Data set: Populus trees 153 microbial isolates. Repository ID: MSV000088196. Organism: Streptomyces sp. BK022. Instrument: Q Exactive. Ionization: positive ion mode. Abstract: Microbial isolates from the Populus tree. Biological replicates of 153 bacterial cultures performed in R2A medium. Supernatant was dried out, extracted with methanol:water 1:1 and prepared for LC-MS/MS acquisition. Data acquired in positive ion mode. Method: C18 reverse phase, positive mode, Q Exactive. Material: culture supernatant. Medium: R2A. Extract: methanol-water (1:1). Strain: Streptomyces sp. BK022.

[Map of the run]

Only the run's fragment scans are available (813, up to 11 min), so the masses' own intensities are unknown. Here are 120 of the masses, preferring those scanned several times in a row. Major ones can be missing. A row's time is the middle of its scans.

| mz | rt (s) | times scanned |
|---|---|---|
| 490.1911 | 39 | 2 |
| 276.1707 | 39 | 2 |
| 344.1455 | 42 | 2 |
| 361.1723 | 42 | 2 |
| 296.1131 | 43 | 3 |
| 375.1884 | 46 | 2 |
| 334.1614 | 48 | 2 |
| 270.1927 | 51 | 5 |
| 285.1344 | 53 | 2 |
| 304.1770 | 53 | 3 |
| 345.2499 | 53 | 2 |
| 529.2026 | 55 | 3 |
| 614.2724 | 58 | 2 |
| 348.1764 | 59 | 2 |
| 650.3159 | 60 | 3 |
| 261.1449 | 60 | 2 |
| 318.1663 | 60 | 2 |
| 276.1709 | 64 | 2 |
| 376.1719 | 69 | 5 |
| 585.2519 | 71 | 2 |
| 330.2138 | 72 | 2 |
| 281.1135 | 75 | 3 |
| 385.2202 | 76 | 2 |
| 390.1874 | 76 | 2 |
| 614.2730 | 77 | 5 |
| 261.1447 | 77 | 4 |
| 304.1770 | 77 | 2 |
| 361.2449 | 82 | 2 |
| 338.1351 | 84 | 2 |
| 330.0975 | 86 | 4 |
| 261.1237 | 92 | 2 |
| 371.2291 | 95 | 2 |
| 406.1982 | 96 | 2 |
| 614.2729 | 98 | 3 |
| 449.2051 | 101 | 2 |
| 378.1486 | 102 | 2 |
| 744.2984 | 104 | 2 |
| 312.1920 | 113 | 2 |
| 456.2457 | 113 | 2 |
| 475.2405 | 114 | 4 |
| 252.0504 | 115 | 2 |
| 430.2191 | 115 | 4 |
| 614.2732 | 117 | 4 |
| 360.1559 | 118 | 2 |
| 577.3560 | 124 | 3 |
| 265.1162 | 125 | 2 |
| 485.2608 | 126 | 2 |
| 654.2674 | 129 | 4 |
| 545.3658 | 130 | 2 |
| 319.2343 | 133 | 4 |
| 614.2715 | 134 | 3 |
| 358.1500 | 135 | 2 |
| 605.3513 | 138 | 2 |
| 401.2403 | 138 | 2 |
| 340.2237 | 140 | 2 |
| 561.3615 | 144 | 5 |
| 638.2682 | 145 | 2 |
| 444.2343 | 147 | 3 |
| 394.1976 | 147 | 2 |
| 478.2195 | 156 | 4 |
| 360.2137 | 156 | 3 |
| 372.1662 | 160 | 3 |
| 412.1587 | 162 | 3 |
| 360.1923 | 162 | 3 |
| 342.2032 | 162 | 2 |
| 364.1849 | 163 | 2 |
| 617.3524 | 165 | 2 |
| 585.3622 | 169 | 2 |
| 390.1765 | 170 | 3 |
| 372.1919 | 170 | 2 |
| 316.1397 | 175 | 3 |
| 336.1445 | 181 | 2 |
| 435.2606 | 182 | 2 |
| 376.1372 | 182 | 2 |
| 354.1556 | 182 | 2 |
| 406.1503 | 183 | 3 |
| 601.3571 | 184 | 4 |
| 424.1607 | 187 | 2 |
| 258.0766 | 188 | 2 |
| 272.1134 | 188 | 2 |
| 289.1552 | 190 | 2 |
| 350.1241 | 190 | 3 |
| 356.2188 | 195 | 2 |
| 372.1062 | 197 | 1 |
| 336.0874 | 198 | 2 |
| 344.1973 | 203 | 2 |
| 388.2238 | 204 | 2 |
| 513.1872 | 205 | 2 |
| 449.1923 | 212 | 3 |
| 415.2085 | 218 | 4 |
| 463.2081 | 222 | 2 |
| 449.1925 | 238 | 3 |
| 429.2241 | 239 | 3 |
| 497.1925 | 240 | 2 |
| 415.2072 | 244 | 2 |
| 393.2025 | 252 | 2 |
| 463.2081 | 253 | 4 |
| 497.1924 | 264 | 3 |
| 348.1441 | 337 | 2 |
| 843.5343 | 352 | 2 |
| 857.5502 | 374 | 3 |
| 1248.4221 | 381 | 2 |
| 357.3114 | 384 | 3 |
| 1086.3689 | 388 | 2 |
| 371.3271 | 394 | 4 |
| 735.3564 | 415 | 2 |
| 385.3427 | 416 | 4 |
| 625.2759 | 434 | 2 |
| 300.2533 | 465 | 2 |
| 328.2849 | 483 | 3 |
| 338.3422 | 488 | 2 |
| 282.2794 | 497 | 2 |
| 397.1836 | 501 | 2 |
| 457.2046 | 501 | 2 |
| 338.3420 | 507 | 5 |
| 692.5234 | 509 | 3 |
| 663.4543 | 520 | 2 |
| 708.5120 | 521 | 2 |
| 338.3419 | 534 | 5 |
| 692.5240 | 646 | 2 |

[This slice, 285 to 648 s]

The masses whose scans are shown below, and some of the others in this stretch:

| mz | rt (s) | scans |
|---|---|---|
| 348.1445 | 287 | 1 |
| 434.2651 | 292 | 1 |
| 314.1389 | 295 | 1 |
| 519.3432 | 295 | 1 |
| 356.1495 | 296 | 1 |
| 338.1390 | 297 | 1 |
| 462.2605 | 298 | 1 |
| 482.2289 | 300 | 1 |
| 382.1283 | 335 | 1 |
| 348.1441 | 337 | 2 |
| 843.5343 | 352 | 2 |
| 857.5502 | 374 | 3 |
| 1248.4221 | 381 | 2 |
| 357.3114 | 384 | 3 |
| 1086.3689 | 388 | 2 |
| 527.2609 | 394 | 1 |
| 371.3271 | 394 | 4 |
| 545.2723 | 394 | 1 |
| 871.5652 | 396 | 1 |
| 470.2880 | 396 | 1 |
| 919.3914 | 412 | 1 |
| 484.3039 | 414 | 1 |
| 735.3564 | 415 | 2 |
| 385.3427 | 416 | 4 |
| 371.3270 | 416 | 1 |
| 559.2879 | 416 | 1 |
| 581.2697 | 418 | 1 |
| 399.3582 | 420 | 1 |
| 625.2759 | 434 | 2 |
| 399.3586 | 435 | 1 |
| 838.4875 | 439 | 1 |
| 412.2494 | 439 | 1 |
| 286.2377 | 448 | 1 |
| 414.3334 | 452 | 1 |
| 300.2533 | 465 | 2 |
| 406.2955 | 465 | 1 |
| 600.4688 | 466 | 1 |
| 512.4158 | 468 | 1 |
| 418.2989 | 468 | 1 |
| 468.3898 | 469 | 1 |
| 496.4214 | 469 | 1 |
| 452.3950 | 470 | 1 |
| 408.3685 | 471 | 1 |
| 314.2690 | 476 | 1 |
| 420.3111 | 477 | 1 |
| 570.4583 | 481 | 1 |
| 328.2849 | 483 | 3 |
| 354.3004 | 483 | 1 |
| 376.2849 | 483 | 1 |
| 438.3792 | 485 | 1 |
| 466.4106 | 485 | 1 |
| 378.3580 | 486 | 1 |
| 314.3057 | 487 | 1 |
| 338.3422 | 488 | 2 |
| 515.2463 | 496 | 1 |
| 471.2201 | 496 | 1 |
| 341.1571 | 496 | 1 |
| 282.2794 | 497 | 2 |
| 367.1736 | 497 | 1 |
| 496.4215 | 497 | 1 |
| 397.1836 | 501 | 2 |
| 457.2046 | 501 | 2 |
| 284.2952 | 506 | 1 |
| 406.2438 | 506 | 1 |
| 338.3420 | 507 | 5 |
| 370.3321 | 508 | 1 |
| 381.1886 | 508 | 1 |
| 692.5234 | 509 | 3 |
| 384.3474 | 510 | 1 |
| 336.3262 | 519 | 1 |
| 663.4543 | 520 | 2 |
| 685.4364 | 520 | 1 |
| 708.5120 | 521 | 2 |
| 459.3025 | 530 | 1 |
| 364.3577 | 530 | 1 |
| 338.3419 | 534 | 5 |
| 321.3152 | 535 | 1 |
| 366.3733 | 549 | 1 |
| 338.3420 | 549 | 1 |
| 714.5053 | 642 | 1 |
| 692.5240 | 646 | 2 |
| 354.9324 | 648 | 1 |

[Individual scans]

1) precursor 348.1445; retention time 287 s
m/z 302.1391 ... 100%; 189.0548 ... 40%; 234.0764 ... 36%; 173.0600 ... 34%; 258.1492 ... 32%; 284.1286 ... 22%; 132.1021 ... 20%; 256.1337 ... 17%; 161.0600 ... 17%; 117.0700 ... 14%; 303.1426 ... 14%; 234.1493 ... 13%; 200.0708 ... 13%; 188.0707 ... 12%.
C18H22NO6+; most likely C18H21NO6 as [M+H]+. No structure assigned.
Assigned peaks:
- 117.0700: C9H9+
- 132.1021: C6H14NO2+
- 161.0600: C10H9O2+
- 173.0600: C11H9O2+
- 188.0707: C11H10NO2+
- 189.0548: C11H9O3+
- 200.0708: C12H10NO2+
- 234.0764: C12H12NO4+
- 234.1493: C14H20NO2+
- 256.1337: C16H18NO2+
- 258.1492: C16H20NO2+
- 284.1286: C17H18NO3+
- 302.1391: C17H20NO4+

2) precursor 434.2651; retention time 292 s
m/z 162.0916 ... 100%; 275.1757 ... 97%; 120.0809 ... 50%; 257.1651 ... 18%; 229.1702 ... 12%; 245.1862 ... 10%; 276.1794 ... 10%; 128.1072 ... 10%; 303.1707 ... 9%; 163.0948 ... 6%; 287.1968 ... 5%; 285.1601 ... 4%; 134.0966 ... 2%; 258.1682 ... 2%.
C23H36N3O5+; most likely C23H35N3O5 as [M+H]+. No structure assigned.
Assigned peaks:
- 120.0809: C8H10N+
- 128.1072: C7H14NO+
- 162.0916: C10H12NO+
- 229.1702: C15H21N2+
- 245.1862: C12H25N2O3+
- 257.1651: C16H21N2O+
- 275.1757: C16H23N2O2+
- 287.1968: C14H27N2O4+
- 303.1707: C17H23N2O3+

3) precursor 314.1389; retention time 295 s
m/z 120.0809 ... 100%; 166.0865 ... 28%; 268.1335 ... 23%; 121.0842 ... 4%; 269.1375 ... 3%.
C18H20NO4+; most likely C18H19NO4 as [M+H]+. No structure assigned. Class: Carboxylic acids and derivatives.
Assigned peaks:
- 120.0809: C8H10N+
- 166.0865: C9H12NO2+
- 268.1335: C17H18NO2+
Possible structures for C18H19NO4 [M+H]+ (probability):
- 0.14 O=C(NC(Cc1ccccc1)C(=O)O)C(O)Cc1ccccc1 (in silico)
- 0.05 O=C(O)C(Cc1ccccc1)NC1OC(=O)C2C3C=CC(C3)C12
- 0.81 something else

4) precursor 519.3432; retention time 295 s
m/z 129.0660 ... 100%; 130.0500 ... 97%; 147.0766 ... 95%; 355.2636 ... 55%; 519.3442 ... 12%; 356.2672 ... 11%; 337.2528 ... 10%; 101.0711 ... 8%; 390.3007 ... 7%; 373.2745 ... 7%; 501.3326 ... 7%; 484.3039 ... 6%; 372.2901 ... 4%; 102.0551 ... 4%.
Ion formula C29H47N2O6+; adduct and structure open.
Assigned peaks:
- 101.0711: C4H9N2O+
- 129.0660: C5H9N2O2+
- 130.0500: C5H8NO3+
- 147.0766: C5H11N2O3+
- 337.2528: C24H33O+
- 355.2636: C24H35O2+
- 372.2901: C24H38NO2+
- 373.2745: C24H37O3+
- 390.3007: C24H40NO3+
- 501.3326: C29H45N2O5+
- 519.3442: precursor

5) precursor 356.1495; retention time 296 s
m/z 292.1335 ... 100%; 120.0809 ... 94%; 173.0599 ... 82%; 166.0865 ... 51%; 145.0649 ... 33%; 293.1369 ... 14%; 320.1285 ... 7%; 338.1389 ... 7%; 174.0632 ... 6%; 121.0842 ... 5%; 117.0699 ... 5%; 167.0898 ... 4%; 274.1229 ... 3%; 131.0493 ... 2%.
C20H22NO5+; most likely C20H21NO5 as [M+H]+. No structure assigned.
Assigned peaks:
- 117.0699: C9H9+
- 120.0809: C8H10N+
- 145.0649: C10H9O+
- 166.0865: C9H12NO2+
- 173.0599: C11H9O2+
- 292.1335: C19H18NO2+
- 320.1285: C20H18NO3+
- 338.1389: C20H20NO4+
Possible structures for C20H21NO5 [M+H]+ (probability):
- 0.07 O=C(O)CC(Cc1ccccc1)C(=O)NC(Cc1ccccc1)C(=O)O (in silico)
- 0.05 O=C(CC(Cc1ccccc1)C(=O)O)NC(Cc1ccccc1)C(=O)O (in silico)
- 0.88 something else

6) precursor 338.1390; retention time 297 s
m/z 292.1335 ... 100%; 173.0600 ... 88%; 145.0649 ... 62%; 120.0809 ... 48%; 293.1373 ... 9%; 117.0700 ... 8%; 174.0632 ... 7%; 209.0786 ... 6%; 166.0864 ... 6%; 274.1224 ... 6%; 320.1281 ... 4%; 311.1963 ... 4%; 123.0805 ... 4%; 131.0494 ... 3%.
Appears at about the same time as scan 5, and the two masses fit one molecule, C20H21NO5, as [M+H]+ there and [M+H-H2O]+ here. That would make the ion C20H20NO4+.
Assigned peaks:
- 117.0700: C9H9+
- 120.0809: C8H10N+
- 145.0649: C10H9O+
- 166.0864: C9H12NO2+
- 173.0600: C11H9O2+
- 274.1224: C19H16NO+
- 292.1335: C19H18NO2+
- 320.1281: C20H18NO3+

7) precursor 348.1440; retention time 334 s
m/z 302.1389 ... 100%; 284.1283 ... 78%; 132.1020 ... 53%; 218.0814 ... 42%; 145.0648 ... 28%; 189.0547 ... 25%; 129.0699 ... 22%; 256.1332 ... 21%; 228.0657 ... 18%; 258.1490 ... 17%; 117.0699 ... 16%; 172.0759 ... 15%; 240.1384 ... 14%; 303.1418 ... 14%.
C18H22NO6+; most likely C18H21NO6 as [M+H]+. No structure assigned. Class: Carboxylic acids and derivatives.
Assigned peaks:
- 117.0699: C9H9+
- 129.0699: C10H9+
- 132.1020: C6H14NO2+
- 145.0648: C10H9O+
- 172.0759: C11H10NO+
- 189.0547: C11H9O3+
- 218.0814: C12H12NO3+
- 228.0657: C13H10NO3+
- 240.1384: C16H18NO+
- 256.1332: C16H18NO2+
- 258.1490: C16H20NO2+
- 284.1283: C17H18NO3+
- 302.1389: C17H20NO4+

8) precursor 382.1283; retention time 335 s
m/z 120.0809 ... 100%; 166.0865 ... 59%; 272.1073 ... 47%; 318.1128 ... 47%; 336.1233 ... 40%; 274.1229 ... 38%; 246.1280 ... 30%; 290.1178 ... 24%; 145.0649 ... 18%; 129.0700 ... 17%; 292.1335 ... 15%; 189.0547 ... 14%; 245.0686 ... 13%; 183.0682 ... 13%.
Ion formula C21H20NO6+; adduct and structure open.
Assigned peaks:
- 120.0809: C8H10N+
- 129.0700: C10H9+
- 145.0649: C10H9O+
- 166.0865: C9H12NO2+
- 183.0682: C12H9NO+•
- 189.0547: C11H9O3+
- 245.0686: C13H11NO4+•
- 246.1280: C18H16N+
- 272.1073: C19H14NO+
- 274.1229: C19H16NO+
- 290.1178: C19H16NO2+
- 292.1335: C19H18NO2+
- 318.1128: C20H16NO3+
- 336.1233: C20H18NO4+

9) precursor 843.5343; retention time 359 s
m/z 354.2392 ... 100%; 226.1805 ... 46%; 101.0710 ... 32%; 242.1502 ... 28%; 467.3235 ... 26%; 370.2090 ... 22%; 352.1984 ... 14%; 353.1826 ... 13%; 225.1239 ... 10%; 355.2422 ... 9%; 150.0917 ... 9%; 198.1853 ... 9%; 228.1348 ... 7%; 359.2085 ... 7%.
Small ions: 150.0917 C9H12NO+, 101.0710 C4H9N2O+.

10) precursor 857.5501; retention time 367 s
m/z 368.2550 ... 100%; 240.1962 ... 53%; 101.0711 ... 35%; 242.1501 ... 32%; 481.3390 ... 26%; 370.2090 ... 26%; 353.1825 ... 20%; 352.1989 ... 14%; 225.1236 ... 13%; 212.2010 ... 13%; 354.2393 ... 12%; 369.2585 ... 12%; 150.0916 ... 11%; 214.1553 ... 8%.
[M+H]+ of C44H72N8O9; a weak lead is CCCCCCCC(=O)NC(C(=O)NC(CCC(N)=O)C(=O)NC(C(=O)NC(CCC(N)=O)C(=O)NC(C(=O)NC(C=O)Cc1ccccc1)C(C)C)C(C)CC)C(C)CC or something close to it.
Assigned peaks:
- 101.0711: C4H9N2O+
- 150.0916: C9H12NO+
- 212.2010: C13H26NO+
- 214.1553: C10H20N3O2+
- 225.1236: C11H17N2O3+
- 240.1962: C14H26NO2+
- 242.1501: C11H20N3O3+
- 352.1989: C16H26N5O4+
- 353.1825: C16H25N4O5+
- 354.2393: C18H32N3O4+
- 368.2550: C19H34N3O4+
- 370.2090: C16H28N5O5+

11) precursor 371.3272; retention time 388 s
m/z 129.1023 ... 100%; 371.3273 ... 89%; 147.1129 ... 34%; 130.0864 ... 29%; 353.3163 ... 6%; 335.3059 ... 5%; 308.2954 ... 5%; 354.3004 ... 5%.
Ion formula C21H43N2O3+; adduct and structure open.
Assigned peaks:
- 129.1023: C6H13N2O+
- 130.0864: C6H12NO2+
- 147.1129: C6H15N2O2+
- 308.2954: C20H38NO+
- 335.3059: C21H39N2O+
- 353.3163: C21H41N2O2+
- 354.3004: C21H40NO3+
- 371.3273: precursor

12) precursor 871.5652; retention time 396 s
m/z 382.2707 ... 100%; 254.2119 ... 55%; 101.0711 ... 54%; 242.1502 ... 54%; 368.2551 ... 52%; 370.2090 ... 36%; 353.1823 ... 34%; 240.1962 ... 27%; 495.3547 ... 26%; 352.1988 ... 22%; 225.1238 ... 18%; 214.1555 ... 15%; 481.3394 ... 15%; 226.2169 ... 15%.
Small ions: 101.0711 C4H9N2O+.

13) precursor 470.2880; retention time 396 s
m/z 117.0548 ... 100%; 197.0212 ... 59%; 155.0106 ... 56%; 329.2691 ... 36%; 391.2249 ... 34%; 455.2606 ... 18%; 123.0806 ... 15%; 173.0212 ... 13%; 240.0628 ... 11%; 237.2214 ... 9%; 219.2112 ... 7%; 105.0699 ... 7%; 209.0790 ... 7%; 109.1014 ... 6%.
Tentatively the lipid LPE 16:0;O (C21H44NO8P, [M+H]+).
Assigned peaks:
- 105.0699: C8H9+
- 109.1014: C8H13+
- 117.0548: C5H9O3+
- 123.0806: C8H11O+
- 155.0106: C3H8O5P+
- 173.0212: C3H10O6P+
- 197.0212: C5H10O6P+
- 219.2112: C16H27+
- 237.2214: C16H29O+
- 240.0628: C7H15NO6P+
- 329.2691: C19H37O4+
- 391.2249: C19H36O6P+

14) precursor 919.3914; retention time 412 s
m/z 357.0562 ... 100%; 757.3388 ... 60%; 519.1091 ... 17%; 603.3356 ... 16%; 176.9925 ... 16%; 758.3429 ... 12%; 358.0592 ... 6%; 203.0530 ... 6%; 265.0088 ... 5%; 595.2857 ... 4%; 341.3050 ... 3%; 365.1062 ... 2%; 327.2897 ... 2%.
Best ion formula, uncertain: C37H69NaO22P+.
Assigned peaks:
- 176.9925: C3H7NaO5P+
- 203.0530: C6H12NaO6+
- 265.0088: C6H11NaO8P+
- 357.0562: C9H19NaO11P+
- 519.1091: C15H29NaO16P+
- 595.2857: C25H49NaO12P+
- 603.3356: C28H52NaO12+
- 757.3388: C31H59NaO17P+
Possible structures for C37H69O22P [M+Na]+ (probability):
- 0.25 LPIM2(16:0/0:0), CCCCCCCCCCCCCCCC(=O)OCC(O)COP(=O)(O)OC1C(OC2OC(CO)C(O)C(O)C2O)C(O)C(O)C(O)C1OC1OC(CO)C(O)C(O)C1O
- 0.75 something else

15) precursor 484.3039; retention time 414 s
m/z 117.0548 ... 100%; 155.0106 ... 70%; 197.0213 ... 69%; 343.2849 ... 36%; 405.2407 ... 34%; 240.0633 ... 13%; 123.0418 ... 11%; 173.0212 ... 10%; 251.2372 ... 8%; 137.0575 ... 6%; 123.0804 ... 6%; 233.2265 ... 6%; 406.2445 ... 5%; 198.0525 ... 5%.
Tentatively the lipid LPE 17:0;O (C22H46NO8P, [M+H]+).
Assigned peaks:
- 117.0548: C5H9O3+
- 123.0804: C8H11O+
- 155.0106: C3H8O5P+
- 173.0212: C3H10O6P+
- 197.0213: C5H10O6P+
- 198.0525: C5H13NO5P+
- 233.2265: C17H29+
- 240.0633: C7H15NO6P+
- 251.2372: C17H31O+
- 343.2849: C20H39O4+
- 405.2407: C20H38O6P+

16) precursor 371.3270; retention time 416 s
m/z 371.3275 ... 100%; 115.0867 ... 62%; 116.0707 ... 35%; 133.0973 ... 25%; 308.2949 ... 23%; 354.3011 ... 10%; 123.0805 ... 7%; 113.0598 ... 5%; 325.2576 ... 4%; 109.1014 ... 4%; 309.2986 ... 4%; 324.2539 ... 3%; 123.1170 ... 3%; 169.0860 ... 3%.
Ion formula C21H43N2O3+; adduct and structure open.
Assigned peaks:
- 109.1014: C8H13+
- 113.0598: C6H9O2+
- 115.0867: C5H11N2O+
- 116.0707: C5H10NO2+
- 123.0805: C8H11O+
- 123.1170: C9H15+
- 133.0973: C5H13N2O2+
- 169.0860: C9H13O3+
- 308.2949: C20H38NO+
- 354.3011: C21H40NO3+
- 371.3275: precursor

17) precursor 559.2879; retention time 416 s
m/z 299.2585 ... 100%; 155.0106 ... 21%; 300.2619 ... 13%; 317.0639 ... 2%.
Ion formula C24H48O12P+; adduct and structure open. Class: Glycerophospholipids.
Assigned peaks:
- 155.0106: C3H8O5P+
- 299.2585: C18H35O3+

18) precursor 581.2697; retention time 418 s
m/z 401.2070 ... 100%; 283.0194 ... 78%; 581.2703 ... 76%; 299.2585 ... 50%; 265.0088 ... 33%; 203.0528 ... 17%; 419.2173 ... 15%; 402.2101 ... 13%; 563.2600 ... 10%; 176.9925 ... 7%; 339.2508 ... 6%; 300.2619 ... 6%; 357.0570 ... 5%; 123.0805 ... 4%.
Likely the lipid LPI 15:0 (C24H47O12P, [M+Na]+).
Assigned peaks:
- 176.9925: C3H7NaO5P+
- 203.0528: C6H12NaO6+
- 265.0088: C6H11NaO8P+
- 283.0194: C6H13NaO9P+
- 299.2585: C18H35O3+
- 339.2508: C18H36NaO4+
- 357.0570: C9H19NaO11P+
- 401.2070: C18H35NaO6P+
- 419.2173: C18H37NaO7P+
- 563.2600: C24H45NaO11P+
- 581.2703: precursor

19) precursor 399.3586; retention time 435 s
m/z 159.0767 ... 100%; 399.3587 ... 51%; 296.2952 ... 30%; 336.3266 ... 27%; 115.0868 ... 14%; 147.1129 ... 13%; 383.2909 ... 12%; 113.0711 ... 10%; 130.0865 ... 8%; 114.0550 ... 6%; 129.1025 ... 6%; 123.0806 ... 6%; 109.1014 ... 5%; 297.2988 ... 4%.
C23H47N2O3+; most likely C23H46N2O3 as [M+H]+. No structure assigned. A better scan would help confirm this.
Assigned peaks:
- 109.1014: C8H13+
- 113.0711: C5H9N2O+
- 114.0550: C5H8NO2+
- 115.0868: C5H11N2O+
- 123.0806: C8H11O+
- 129.1025: C6H13N2O+
- 130.0865: C6H12NO2+
- 147.1129: C6H15N2O2+
- 159.0767: C6H11N2O3+
- 296.2952: C19H38NO+
- 336.3266: C22H42NO+
- 399.3587: precursor
Possible structures for C23H46N2O3 [M+H]+ (probability):
- 0.10 Lys-C17:0, CCCCCCCCCCCCCCCCC(=O)NC(CCCCN)C(=O)O (in silico)
- 0.90 something else

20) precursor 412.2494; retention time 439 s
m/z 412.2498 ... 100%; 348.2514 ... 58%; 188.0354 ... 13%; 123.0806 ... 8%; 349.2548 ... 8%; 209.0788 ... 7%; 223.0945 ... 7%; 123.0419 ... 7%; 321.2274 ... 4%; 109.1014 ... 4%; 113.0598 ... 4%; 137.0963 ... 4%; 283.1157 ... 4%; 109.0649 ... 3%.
Best ion formula, uncertain: C20H39NNaO4S+.
Assigned peaks:
- 109.0649: C7H9O+
- 109.1014: C8H13+
- 113.0598: C6H9O2+
- 123.0419: C5H8NaO2+
- 123.0806: C8H11O+
- 137.0963: C9H13O+
- 209.0788: C9H14NaO4+
- 223.0945: C10H16NaO4+
- 348.2514: C19H35NNaO3+
- 412.2498: precursor

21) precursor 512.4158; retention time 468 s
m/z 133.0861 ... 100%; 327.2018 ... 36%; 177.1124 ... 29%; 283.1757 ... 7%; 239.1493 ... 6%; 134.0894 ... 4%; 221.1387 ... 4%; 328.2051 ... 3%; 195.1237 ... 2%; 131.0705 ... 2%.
C26H58NO8+; most likely C26H54O8 as [M+NH4]+. No structure assigned.
Assigned peaks:
- 133.0861: C6H13O3+
- 177.1124: C8H17O4+
- 239.1493: C10H23O6+
- 283.1757: C12H27O7+
- 327.2018: C14H31O8+
Possible structures for C26H54O8 [M+NH4]+ (probability):
- 0.38 Dodecylheptaglycol, CCCCCCCCCCCCOCCOCCOCCOCCOCCOCCOCCO
- 0.04 CCCCCCCCCCC(C)OCCOCCOCCOCCOCCOCCOCCO (in silico)
- 0.04 CCCCCCCC(CCCC)OCCOCCOCCOCCOCCOCCOCCO
- 0.54 something else

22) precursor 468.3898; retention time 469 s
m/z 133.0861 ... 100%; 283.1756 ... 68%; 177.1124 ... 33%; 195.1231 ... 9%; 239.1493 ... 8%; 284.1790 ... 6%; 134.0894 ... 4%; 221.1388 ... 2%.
C24H54NO7+; most likely C24H50O7 as [M+NH4]+. No structure assigned.
Assigned peaks:
- 195.1231: C8H19O5+
- 239.1493: C10H23O6+
- 283.1756: C12H27O7+

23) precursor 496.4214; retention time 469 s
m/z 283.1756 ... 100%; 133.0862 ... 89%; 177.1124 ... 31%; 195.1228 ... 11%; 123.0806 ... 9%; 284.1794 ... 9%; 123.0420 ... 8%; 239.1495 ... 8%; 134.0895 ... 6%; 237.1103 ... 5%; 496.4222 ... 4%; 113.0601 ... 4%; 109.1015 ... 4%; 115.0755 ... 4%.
C26H58NO7+; most likely C26H54O7 as [M+NH4]+. No structure assigned.
Assigned peaks:
- 123.0806: C8H11O+
- 195.1228: C8H19O5+
- 239.1495: C10H23O6+
- 283.1756: C12H27O7+
- 496.4222: precursor
Possible structures for C26H54O7 [M+NH4]+ (probability):
- 0.43 3,6,9,12,15,18-Hexaoxadotriacontan-1-ol, CCCCCCCCCCCCCCOCCOCCOCCOCCOCCOCCO
- 0.07 CCCCCCCCCCCCC(C)OCCOCCOCCOCCOCCOCCO (in silico)
- 0.50 something else

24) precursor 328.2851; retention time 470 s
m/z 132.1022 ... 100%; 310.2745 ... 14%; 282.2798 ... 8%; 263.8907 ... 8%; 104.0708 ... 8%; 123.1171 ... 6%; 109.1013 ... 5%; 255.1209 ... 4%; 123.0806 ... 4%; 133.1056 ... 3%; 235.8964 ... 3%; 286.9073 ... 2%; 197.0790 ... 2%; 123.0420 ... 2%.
C19H38NO3+; most likely C19H37NO3 as [M+H]+. No structure assigned.
Assigned peaks:
- 104.0708: C4H10NO2+
- 109.1013: C8H13+
- 123.1171: C9H15+
- 132.1022: C6H14NO2+
- 282.2798: C18H36NO+
- 310.2745: C19H36NO2+

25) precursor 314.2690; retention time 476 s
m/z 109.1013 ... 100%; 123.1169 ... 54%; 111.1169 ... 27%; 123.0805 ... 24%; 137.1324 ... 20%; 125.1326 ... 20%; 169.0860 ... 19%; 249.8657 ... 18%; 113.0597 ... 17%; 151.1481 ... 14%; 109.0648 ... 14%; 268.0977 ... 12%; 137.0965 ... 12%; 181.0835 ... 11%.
Ion formula C18H36NO3+; adduct and structure open.
Assigned peaks:
- 109.0648: C7H9O+
- 109.1013: C8H13+
- 111.1169: C8H15+
- 113.0597: C6H9O2+
- 123.0805: C8H11O+
- 123.1169: C9H15+
- 125.1326: C9H17+
- 137.0965: C9H13O+
- 137.1324: C10H17+
- 151.1481: C11H19+
- 169.0860: C9H13O3+

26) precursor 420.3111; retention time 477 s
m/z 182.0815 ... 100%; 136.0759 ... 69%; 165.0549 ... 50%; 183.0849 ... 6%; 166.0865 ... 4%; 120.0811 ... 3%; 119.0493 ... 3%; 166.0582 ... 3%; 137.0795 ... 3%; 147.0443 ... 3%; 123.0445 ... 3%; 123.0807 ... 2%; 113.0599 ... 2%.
[M+H]+, C25H41NO4, CCCCCCCCCCCCCCCC(=O)NC(Cc1ccc(O)cc1)C(=O)O, Tyr-C16:0 [level 2] Chain, branch and double-bond positions are not determined.
Assigned peaks:
- 119.0493: C8H7O+
- 123.0445: C7H7O2+
- 136.0759: C8H10NO+
- 147.0443: C9H7O2+
- 165.0549: C9H9O3+
- 182.0815: C9H12NO3+

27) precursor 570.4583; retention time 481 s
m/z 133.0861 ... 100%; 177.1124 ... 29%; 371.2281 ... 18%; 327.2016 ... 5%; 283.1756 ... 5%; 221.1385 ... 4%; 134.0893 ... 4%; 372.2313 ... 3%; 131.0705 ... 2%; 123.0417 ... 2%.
C29H64NO9+; most likely C29H60O9 as [M+NH4]+. No structure assigned.
Assigned peaks:
- 133.0861: C6H13O3+
- 177.1124: C8H17O4+
- 221.1385: C10H21O5+
- 283.1756: C12H27O7+
- 327.2016: C14H31O8+
- 371.2281: C16H35O9+
Possible structures for C29H60O9 [M+NH4]+ (probability):
- 0.27 CCCCCCCCCCCC(C)OCCOCCOCCOCCOCCOCCOCCOCCO
- 0.18 CCCCCCCCCCCCCOCCOCCOCCOCCOCCOCCOCCOCCO
- 0.55 something else

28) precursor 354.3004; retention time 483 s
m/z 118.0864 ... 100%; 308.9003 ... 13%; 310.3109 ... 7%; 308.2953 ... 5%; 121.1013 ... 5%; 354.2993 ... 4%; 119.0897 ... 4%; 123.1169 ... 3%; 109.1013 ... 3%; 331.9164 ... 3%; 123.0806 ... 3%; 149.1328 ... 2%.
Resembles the [M+H]+ spectrum of Val-C14:0 (CCCCCCCCCCCCCC(=O)NC(C(=O)O)C(C)C, m/z 328.2846); the precursor differs by +C2H2. So [M+H]+ of C21H39NO3. Likely change: C2H2 more (two carbons and a double bond). Treat the relationship as a lead only.
Assigned peaks:
- 109.1013: C8H13+
- 118.0864: C5H12NO2+
- 121.1013: C9H13+
- 123.1169: C9H15+
- 149.1328: C11H17+
- 308.2953: C20H38NO+
- 354.2993: precursor

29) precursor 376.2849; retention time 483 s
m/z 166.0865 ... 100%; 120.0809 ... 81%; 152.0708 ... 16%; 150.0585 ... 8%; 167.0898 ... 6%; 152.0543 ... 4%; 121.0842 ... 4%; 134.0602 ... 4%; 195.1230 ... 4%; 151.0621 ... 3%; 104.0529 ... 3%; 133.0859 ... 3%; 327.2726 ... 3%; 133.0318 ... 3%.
Tentative: N-Tetradecanoylphenylalanine (C23H37NO3, [M+H]+), CCCCCCCCCCCCCC(=O)NC(Cc1ccccc1)C(=O)O, or a close isomer. Branching and double-bond position are not determined by this spectrum.
Assigned peaks:
- 120.0809: C8H10N+
- 134.0602: C8H8NO+
- 152.0708: C8H10NO2+
- 166.0865: C9H12NO2+

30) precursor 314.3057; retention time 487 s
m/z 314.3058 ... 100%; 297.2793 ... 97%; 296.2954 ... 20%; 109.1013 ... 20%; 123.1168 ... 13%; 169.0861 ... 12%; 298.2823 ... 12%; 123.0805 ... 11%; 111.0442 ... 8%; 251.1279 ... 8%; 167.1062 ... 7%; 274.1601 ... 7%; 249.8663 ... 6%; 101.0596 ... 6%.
Likely Heptadecanoyl Ethanolamide, CCCCCCCCCCCCCCCCC(=O)NCCO or a close isomer (C19H39NO2, [M+H]+).
Assigned peaks:
- 101.0596: C5H9O2+
- 109.1013: C8H13+
- 123.0805: C8H11O+
- 123.1168: C9H15+
- 296.2954: C19H38NO+
- 297.2793: C19H37O2+
- 314.3058: precursor

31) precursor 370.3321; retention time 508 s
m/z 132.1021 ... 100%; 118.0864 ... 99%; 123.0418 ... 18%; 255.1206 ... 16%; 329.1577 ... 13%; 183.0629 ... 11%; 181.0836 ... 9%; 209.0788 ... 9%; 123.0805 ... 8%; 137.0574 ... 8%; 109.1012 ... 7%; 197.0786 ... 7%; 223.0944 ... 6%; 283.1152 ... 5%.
C22H44NO3+; most likely C22H43NO3 as [M+H]+. No structure assigned.
Assigned peaks:
- 109.1012: C8H13+
- 118.0864: C5H12NO2+
- 123.0805: C8H11O+
- 132.1021: C6H14NO2+

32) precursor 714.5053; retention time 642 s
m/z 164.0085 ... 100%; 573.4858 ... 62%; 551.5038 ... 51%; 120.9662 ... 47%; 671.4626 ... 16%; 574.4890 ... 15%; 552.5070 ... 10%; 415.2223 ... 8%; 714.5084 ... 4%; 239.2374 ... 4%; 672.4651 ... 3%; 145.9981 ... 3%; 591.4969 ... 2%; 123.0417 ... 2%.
C37H74NNaO8P+; most likely C37H74NO8P as [M+Na]+. No structure assigned.
Assigned peaks:
- 164.0085: C2H8NNaO4P+
- 415.2223: C19H37NaO6P+
- 551.5038: C35H67O4+
- 573.4858: C35H66NaO4+
- 671.4626: C35H69NaO8P+
- 714.5084: precursor

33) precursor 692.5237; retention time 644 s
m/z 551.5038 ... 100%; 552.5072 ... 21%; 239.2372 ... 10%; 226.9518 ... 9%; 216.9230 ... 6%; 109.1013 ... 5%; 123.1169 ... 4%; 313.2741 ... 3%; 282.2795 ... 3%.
Appears at about the same time as scan 32, and together they fit one molecule, C37H74NO8P, as [M+Na]+ there and [M+H]+ here. [M+H]+ of PE 32:0, C37H74NO8P (rule-based lipid annotation). Sum composition; the individual chains are not resolved.
Assigned peaks:
- 109.1013: C8H13+
- 239.2372: C16H31O+
- 551.5038: C35H67O4+

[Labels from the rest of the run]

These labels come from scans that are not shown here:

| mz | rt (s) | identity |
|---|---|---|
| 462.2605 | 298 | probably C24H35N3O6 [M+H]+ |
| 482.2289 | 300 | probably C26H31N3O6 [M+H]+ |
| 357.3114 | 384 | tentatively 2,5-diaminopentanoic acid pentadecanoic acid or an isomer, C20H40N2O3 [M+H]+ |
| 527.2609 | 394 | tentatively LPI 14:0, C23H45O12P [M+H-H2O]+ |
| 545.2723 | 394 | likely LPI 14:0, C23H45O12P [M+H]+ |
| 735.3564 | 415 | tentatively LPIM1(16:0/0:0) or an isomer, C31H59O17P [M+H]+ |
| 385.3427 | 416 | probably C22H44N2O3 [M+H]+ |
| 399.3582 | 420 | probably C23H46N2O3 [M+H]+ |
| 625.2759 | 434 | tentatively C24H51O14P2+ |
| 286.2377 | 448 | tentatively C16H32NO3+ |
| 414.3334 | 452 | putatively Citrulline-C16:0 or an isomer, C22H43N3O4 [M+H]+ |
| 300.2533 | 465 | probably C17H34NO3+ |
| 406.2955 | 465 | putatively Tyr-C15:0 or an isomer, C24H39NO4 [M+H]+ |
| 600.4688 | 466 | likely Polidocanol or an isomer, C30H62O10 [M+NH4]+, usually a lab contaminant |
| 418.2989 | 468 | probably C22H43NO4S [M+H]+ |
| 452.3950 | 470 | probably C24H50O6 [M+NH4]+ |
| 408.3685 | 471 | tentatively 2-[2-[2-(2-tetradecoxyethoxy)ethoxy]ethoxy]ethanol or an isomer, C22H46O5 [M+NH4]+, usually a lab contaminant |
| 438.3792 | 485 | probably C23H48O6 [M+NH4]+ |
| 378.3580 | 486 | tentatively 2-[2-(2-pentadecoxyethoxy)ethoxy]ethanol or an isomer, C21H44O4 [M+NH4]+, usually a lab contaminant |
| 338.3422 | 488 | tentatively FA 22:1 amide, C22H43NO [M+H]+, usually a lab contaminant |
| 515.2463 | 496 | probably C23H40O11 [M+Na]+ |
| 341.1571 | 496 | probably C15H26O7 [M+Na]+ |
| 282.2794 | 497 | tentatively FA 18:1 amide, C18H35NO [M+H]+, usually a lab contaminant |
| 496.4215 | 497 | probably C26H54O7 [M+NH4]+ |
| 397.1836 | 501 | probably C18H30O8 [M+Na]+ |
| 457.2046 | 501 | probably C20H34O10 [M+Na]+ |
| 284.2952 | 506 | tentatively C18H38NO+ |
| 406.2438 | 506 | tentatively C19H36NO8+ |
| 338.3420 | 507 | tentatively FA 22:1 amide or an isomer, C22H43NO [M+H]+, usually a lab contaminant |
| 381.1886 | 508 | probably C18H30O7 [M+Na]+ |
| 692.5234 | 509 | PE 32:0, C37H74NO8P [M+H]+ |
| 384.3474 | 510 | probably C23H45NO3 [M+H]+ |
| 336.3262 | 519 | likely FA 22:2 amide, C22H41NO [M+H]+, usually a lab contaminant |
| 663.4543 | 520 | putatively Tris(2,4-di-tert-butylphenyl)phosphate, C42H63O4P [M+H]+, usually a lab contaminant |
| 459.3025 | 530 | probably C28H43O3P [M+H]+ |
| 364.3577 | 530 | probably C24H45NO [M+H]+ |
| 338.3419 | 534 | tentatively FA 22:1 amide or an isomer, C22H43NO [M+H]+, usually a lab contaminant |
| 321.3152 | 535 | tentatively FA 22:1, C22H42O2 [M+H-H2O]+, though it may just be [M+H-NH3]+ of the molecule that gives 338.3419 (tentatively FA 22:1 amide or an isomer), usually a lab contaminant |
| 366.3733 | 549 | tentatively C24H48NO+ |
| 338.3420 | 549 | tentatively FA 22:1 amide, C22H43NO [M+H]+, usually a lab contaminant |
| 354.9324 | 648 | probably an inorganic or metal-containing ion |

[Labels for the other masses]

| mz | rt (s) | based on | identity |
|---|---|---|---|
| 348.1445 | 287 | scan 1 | probably C18H21NO6 [M+H]+ |
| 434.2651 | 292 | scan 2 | probably C23H35N3O5 [M+H]+ |
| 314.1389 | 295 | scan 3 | probably C18H19NO4 [M+H]+ |
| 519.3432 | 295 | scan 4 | C29H47N2O6+ |
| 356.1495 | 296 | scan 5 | probably C20H21NO5 [M+H]+ |
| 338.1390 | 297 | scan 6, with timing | probably [M+H-H2O]+ of the molecule that gives 356.1495 (C20H21NO5) |
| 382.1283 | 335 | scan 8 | C21H20NO6+ |
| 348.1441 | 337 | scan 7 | probably C18H21NO6 [M+H]+ |
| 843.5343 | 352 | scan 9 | no label |
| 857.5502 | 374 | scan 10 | tentatively CCCCCCCC(=O)NC(C(=O)NC(CCC(N)=O)C(=O)NC(C(=O)NC(CCC(N)=O)C(=O)NC(C(=O)NC(C=O)Cc1ccccc1)C(C)C)C(C)CC)C(C)CC or an isomer, C44H72N8O9 [M+H]+ |
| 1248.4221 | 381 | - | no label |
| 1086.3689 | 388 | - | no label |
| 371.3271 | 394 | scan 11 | C21H43N2O3+ |
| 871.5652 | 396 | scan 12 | no label |
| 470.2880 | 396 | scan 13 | tentatively LPE 16:0;O, C21H44NO8P [M+H]+ |
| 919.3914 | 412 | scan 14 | tentatively C37H69NaO22P+ |
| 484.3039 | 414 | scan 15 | tentatively LPE 17:0;O, C22H46NO8P [M+H]+ |
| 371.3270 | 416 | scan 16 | C21H43N2O3+ |
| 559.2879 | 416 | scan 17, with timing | probably [M+H]+ of the molecule that gives 581.2697 (likely LPI 15:0) |
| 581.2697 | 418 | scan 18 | likely LPI 15:0, C24H47O12P [M+Na]+ |
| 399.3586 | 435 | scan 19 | probably C23H46N2O3 [M+H]+ |
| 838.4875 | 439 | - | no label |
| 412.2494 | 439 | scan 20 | tentatively C20H39NNaO4S+ |
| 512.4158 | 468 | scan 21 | probably C26H54O8 [M+NH4]+, in a PEG-type series, so probably a contaminant |
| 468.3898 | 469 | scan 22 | probably C24H50O7 [M+NH4]+, in a PEG-type series, so probably a contaminant |
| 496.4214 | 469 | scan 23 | probably C26H54O7 [M+NH4]+ |
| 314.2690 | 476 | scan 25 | C18H36NO3+ |
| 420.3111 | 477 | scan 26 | putatively Tyr-C16:0 or an isomer, C25H41NO4 [M+H]+ |
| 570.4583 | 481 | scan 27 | probably C29H60O9 [M+NH4]+ |
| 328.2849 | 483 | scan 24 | probably C19H37NO3 [M+H]+ |
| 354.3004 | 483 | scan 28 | probably C21H39NO3 [M+H]+ |
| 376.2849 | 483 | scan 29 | tentatively N-Tetradecanoylphenylalanine or an isomer, C23H37NO3 [M+H]+ |
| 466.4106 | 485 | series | likely an ethoxylated polymer, in a series with steps of C2H4O |
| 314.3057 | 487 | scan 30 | likely Heptadecanoyl Ethanolamide or an isomer, C19H39NO2 [M+H]+ |
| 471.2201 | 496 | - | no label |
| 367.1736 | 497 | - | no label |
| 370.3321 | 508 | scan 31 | probably C22H43NO3 [M+H]+ |
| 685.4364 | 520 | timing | probably [M+Na]+ of the molecule that gives 663.4543 (putatively Tris(2,4-di-tert-butylphenyl)phosphate), usually a lab contaminant |
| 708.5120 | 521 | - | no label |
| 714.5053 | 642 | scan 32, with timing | probably [M+Na]+ of the molecule that gives 692.5240 (PE 32:0) |
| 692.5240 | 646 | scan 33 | PE 32:0, C37H74NO8P [M+H]+ |

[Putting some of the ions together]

- At 296 s, 2 masses probably come from one molecule, C20H21NO5: 356.1495 [M+H]+ and 338.1390 [M+H-H2O]+.
- At 418 s, 2 masses probably come from one molecule, likely LPI 15:0 (C24H47O12P): 581.2697 [M+Na]+ and 559.2879 [M+H]+.
- At 520 s, 2 masses probably come from one molecule, putatively Tris(2,4-di-tert-butylphenyl)phosphate (C42H63O4P), usually a lab contaminant: 663.4543 [M+H]+ and 685.4364 [M+Na]+.
- At 646 s, 2 masses probably come from one molecule, PE 32:0 (C37H74NO8P): 692.5240 [M+H]+ and 714.5053 [M+Na]+.